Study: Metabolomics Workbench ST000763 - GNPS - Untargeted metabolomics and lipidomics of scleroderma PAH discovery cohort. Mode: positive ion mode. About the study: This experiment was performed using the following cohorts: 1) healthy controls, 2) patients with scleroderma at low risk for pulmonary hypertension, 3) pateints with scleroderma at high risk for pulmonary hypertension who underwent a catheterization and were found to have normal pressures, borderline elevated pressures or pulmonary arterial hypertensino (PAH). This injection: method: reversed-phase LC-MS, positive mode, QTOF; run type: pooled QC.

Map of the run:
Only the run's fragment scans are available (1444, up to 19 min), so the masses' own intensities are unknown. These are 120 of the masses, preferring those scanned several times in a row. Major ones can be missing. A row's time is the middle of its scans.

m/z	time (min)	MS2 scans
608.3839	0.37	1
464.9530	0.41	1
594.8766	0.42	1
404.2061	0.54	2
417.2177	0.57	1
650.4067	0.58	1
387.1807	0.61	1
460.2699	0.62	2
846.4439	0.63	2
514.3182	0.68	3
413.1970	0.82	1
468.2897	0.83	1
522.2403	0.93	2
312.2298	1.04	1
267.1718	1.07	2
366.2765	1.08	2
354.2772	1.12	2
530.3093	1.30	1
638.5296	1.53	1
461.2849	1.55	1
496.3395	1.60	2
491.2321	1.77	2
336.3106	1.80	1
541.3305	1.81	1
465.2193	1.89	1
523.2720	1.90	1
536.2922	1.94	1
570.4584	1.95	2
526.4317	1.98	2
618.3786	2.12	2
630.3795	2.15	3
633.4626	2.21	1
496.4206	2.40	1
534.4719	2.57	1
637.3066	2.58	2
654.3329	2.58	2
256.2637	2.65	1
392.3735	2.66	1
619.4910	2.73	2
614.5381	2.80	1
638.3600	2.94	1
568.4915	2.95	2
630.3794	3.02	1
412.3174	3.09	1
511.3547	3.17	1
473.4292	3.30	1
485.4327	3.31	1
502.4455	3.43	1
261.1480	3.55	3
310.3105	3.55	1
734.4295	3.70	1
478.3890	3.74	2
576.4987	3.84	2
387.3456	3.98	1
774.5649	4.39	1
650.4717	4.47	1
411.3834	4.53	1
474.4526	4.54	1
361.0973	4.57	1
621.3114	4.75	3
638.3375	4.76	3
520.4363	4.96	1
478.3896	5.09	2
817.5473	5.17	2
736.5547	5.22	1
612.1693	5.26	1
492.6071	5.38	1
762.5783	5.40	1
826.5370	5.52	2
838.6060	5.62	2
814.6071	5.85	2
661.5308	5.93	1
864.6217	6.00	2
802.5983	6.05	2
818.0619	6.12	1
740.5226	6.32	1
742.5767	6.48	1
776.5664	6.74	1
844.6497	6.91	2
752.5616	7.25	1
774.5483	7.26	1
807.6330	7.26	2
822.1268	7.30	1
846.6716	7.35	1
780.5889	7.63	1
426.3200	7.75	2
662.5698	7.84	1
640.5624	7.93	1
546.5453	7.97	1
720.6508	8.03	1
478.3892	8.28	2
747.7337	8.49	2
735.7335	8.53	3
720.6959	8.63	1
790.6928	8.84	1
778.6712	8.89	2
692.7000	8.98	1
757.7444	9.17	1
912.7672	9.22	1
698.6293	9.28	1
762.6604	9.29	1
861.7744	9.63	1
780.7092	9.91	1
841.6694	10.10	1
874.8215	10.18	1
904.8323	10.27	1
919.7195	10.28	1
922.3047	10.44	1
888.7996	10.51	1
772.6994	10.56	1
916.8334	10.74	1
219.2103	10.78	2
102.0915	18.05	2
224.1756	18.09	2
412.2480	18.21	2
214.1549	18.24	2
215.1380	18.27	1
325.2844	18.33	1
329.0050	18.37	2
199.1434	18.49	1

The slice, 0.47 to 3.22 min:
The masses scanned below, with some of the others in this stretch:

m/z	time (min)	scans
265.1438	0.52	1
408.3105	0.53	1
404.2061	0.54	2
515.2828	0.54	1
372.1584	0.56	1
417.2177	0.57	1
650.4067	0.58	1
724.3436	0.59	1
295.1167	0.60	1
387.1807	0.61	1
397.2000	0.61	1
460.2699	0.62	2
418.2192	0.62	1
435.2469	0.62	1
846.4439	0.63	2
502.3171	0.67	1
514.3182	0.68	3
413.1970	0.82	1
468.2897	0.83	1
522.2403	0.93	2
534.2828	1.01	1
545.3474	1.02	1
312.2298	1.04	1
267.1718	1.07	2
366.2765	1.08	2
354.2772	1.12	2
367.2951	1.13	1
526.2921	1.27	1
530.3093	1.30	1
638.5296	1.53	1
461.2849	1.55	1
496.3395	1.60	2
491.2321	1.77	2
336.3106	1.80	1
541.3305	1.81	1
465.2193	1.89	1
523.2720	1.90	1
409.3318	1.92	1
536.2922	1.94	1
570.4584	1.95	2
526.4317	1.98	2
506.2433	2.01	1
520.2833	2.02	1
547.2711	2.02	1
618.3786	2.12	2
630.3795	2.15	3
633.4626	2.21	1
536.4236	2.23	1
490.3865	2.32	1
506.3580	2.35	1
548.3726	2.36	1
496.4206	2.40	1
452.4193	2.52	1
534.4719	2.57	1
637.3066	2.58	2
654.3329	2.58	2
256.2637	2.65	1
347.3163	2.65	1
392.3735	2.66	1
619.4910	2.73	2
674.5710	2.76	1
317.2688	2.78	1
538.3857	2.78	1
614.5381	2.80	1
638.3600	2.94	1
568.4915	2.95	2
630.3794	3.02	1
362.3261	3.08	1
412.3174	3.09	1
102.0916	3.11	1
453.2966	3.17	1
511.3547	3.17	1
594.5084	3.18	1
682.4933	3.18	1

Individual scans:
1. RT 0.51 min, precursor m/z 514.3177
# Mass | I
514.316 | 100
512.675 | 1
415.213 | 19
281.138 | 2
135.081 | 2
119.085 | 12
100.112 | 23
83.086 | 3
Low-mass fragments fit 135.081 C9H11O+, 119.085 C9H11+, 100.112 C6H14N+. Ranked ion formulas (unconfirmed): C30H44NO6+, score 0.42.

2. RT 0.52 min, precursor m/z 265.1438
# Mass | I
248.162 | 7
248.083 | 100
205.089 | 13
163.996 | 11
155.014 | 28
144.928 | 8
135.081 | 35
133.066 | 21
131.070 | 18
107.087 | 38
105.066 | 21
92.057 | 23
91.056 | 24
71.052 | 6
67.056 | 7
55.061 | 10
Ion formula C15H21O4+; adduct and structure open. This scan alone may not settle the call. Some main peaks are unassigned, so the spectrum may be mixed.

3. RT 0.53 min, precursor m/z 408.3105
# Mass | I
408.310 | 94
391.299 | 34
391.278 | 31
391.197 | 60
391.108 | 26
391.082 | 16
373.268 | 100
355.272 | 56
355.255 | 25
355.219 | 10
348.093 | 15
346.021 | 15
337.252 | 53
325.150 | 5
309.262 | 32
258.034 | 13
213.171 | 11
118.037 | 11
Ion formula C24H42NO4+; adduct and structure open.

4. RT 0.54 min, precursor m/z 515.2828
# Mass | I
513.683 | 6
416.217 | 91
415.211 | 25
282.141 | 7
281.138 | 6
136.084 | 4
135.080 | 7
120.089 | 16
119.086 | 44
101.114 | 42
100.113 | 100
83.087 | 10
Low-mass fragments fit 119.086 C9H11+, 100.113 C6H14N+.

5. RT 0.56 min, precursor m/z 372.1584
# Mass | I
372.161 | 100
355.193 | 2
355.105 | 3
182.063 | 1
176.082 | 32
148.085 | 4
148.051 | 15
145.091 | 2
Ranked ion formulas (unconfirmed): C16H26N3O5S+, score 0.19.

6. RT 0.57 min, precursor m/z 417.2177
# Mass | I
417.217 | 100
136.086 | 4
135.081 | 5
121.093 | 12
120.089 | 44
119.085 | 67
Low-mass fragments fit 135.081 C9H11O+, 119.085 C9H11+.

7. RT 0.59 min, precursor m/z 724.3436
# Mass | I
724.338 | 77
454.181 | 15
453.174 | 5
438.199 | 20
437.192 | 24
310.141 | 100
Ranked ion formulas (unconfirmed): C34H56NNaO12P+, score 0.11.

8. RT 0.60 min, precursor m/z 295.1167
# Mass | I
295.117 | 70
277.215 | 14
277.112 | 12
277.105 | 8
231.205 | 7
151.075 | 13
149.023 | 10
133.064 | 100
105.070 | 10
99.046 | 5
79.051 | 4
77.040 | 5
Neutral losses: C6H10O5 to 133.064. Low-mass fragments fit 105.070 C8H9+. Ranked ion formulas (unconfirmed): C14H16N4NaO2+, score 0.10.

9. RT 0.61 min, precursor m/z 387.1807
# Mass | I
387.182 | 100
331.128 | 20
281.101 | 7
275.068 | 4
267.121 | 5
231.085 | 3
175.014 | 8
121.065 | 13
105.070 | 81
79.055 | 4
Tentatively Cc1ccc(C2OC3COC(c4ccc(C)cc4)OC3C(C(O)CO)O2)cc1 (C22H26O6, [M+H]+). (p = 0.51).
Peaks:
- 387.182: C22H27O6+ (precursor)
- 281.101: C14H17O6+
- 121.065: C8H9O+
- 105.070: C8H9+
- 79.055: C6H7+
Possible structures for C22H26O6 [M+H]+ (probability):
- Cc1ccc(C2OC3COC(c4ccc(C)cc4)OC3C(C(O)CO)O2)cc1: 0.51
- Cc1ccc(C2OCC(C(O)C(O)C3COC(c4ccc(C)cc4)O3)O2)cc1: 0.05
- other: 0.44

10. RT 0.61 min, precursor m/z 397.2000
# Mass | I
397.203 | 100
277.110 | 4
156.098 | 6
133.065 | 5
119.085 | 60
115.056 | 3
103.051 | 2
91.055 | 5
Ion formula C24H29O5+; adduct and structure open. This scan alone may not settle the call. (p = 0.95).
Peaks:
- 397.203: C24H29O5+ (precursor)
- 133.065: C9H9O+
- 119.085: C9H11+
- 91.055: C7H7+

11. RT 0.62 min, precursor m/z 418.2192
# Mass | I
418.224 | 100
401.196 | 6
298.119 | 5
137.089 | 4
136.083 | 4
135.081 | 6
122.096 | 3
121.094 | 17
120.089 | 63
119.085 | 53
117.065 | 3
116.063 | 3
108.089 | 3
Low-mass fragments fit 135.081 C9H11O+, 119.085 C9H11+.

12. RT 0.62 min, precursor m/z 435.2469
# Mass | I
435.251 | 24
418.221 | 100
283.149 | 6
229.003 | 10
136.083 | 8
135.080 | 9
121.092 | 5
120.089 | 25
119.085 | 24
Neutral losses: NH3 to 418.221. Low-mass fragments fit 119.085 C9H11+.

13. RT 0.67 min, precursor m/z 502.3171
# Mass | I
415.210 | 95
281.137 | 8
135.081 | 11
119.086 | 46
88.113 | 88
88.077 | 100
Low-mass fragments fit 135.081 C9H11O+, 119.086 C9H11+, 88.113 C5H14N+.

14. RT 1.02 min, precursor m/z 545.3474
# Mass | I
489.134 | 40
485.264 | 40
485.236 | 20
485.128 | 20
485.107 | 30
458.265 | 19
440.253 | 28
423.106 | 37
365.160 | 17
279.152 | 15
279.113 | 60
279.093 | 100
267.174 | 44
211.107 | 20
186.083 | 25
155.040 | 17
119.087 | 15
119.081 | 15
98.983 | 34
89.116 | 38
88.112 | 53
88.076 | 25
Low-mass fragments fit 88.112 C5H14N+, 88.076 C4H10NO+.

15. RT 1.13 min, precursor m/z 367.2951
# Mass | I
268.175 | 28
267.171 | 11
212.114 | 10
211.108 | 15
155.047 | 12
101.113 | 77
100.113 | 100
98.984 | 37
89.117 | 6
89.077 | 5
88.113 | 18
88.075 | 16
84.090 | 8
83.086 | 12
Low-mass fragments fit 88.075 C4H10NO+, 83.086 C6H11+.

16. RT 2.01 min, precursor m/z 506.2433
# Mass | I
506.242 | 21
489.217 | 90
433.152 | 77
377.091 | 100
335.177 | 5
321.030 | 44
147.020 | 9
Ion C23H42NO7P2+, likely [M+NH4]+ of C23H38O7P2; structure open. (p = 0.81).
Peaks:
- 506.242: C23H42NO7P2+ (precursor)
- 489.217: C23H39O7P2+
- 433.152: C19H31O7P2+
- 377.091: C15H23O7P2+
- 335.177: C19H28O3P+
- 321.030: C11H15O7P2+
- 147.020: C5H8O3P+
Possible structures for C23H38O7P2 [M+NH4]+ (probability):
- CC(C)(C)c1cc(C(C)(C)C)c(OP2OCC3(CO2)COP(=O)(O)OC3)c(C(C)(C)C)c1 (in silico): 0.18
- other: 0.82

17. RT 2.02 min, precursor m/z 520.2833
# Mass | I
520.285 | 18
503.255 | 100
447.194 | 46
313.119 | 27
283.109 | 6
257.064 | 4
Neutral losses: NH3 to 503.255.

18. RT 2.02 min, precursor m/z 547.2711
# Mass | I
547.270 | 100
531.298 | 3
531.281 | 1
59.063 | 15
Tentative composition C25H45N2O7P2+. This ion alone may not settle the call.

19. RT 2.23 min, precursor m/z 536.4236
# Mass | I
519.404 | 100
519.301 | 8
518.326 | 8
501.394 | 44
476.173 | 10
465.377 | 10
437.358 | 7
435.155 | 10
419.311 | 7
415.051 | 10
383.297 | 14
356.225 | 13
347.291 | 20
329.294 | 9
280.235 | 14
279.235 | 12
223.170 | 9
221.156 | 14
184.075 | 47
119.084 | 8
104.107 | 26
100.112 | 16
Low-mass fragments fit 104.107 C5H14NO+, 100.112 C6H14N+. Commonly read as 104.107 (choline), though other structures fit.

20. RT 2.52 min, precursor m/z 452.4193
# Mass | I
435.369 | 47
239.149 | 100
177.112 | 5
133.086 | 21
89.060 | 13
Low-mass fragments fit 133.086 C6H13O3+, 89.060 C4H9O2+. Commonly read as 133.086 (polyethylene glycol unit), though other structures fit.

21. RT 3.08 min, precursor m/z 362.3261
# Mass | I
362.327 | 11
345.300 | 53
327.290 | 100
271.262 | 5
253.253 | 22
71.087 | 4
Likely the lipid MG 17:0 (C20H40O4, [M+NH4]+). (p = 0.83).
Peaks:
- 362.327: C20H44NO4+ (precursor)
- 345.300: C20H41O4+
- 327.290: C20H39O3+
- 271.262: C17H35O2+
- 253.253: C17H33O+

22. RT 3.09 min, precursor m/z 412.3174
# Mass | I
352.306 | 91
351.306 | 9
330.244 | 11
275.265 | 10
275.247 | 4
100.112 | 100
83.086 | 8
Low-mass fragments fit 100.112 C6H14N+, 83.086 C6H11+.

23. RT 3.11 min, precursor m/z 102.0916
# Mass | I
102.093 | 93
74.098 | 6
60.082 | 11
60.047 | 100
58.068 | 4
Tentative composition C5H12NO+.

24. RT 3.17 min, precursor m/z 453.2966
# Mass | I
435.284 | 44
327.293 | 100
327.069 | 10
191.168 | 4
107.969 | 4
Tentative composition C22H46O7P+. This scan alone may not settle the call.

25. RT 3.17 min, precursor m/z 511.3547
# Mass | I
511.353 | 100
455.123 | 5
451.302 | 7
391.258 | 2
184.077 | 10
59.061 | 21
Low-mass fragments fit 59.061 C2H7N2+. Ranked ion formulas (unconfirmed): C28H51N2O4S+, score 0.10.

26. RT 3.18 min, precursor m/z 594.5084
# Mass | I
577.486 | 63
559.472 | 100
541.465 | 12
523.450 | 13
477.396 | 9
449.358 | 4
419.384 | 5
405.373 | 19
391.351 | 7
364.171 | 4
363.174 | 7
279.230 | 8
Tentative composition C36H68NO5+. This ion alone may not settle the call. (p = 0.79).
Peaks:
- 559.472: C36H63O4+
- 523.450: C36H59O2+
- 405.373: C27H49O2+

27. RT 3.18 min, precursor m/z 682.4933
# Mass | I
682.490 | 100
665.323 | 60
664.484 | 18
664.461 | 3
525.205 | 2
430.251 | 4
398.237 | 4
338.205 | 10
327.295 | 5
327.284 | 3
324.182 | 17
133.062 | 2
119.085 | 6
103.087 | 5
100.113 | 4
Neutral losses: H2O to 664.484. Low-mass fragments fit 119.085 C9H11+, 103.087 C4H11N2O+, 100.113 C6H14N+.

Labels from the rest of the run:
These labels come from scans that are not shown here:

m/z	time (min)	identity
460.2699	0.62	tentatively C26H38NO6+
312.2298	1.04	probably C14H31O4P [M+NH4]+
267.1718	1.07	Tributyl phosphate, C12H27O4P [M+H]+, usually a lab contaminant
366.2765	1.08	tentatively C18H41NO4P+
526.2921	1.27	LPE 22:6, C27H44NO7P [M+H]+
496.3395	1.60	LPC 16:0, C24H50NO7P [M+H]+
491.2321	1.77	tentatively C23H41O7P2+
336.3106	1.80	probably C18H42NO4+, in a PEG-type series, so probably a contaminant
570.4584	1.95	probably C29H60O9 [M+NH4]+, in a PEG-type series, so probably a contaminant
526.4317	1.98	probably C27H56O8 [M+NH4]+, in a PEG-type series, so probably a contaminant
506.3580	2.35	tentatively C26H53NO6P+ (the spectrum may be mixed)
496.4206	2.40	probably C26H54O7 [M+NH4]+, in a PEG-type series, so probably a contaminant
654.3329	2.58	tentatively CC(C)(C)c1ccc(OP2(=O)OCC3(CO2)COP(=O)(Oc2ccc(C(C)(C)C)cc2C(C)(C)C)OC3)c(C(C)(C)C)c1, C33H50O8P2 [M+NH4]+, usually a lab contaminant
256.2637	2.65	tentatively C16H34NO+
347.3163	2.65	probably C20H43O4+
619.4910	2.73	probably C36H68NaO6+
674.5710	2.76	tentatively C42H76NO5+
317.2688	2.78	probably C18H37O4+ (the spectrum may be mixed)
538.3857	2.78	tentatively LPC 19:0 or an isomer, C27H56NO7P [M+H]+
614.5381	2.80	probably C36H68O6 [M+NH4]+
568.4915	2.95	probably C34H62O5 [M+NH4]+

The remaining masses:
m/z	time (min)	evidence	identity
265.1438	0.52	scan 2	probably C15H21O4+ (the spectrum may be mixed)
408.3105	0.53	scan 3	probably C24H42NO4+
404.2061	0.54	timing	probably [M+NH4]+ of the molecule that gives 387.1807 (C22H26O6)
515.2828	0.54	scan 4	no label
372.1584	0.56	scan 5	no label
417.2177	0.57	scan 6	no label
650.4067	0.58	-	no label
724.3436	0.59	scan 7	no label
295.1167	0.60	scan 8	no label
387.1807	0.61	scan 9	tentatively Cc1ccc(C2OC3COC(c4ccc(C)cc4)OC3C(C(O)CO)O2)cc1, C22H26O6 [M+H]+
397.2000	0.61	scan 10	probably C24H29O5+
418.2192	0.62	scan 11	no label
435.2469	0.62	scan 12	no label
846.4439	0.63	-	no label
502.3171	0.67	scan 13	no label
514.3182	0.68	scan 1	no label
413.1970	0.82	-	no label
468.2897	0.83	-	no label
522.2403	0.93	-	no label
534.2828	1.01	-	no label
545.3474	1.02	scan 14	no label
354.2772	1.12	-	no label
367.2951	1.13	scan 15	no label
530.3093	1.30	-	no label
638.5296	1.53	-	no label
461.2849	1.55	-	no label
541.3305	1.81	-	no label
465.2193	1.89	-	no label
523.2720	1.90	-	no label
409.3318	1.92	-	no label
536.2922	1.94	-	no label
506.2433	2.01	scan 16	probably C23H38O7P2 [M+NH4]+
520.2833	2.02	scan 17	no label
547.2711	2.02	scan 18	tentatively C25H45N2O7P2+
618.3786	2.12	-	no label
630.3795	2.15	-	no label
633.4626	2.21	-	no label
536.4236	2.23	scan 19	no label
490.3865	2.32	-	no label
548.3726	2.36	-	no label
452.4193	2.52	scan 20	no label
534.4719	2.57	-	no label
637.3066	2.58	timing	probably [M+H]+ of the molecule that gives 654.3329 (C33H50O8P2), usually a lab contaminant
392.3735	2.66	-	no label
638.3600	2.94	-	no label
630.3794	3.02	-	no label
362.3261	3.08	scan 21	likely MG 17:0, C20H40O4 [M+NH4]+
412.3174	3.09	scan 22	no label
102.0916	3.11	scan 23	tentatively C5H12NO+
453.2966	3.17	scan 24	tentatively C22H46O7P+
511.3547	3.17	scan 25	no label
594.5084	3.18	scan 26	tentatively C36H68NO5+
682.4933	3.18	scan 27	no label

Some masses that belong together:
- At 0.61 min, 2 masses probably come from one molecule, tentatively Cc1ccc(C2OC3COC(c4ccc(C)cc4)OC3C(C(O)CO)O2)cc1 (C22H26O6): 387.1807 [M+H]+ and 404.2061 [M+NH4]+.
- At 2.58 min, 2 masses probably come from one molecule, tentatively CC(C)(C)c1ccc(OP2(=O)OCC3(CO2)COP(=O)(Oc2ccc(C(C)(C)C)cc2C(C)(C)C)OC3)c(C(C)(C)C)c1 (C33H50O8P2), usually a lab contaminant: 654.3329 [M+NH4]+ and 637.3066 [M+H]+.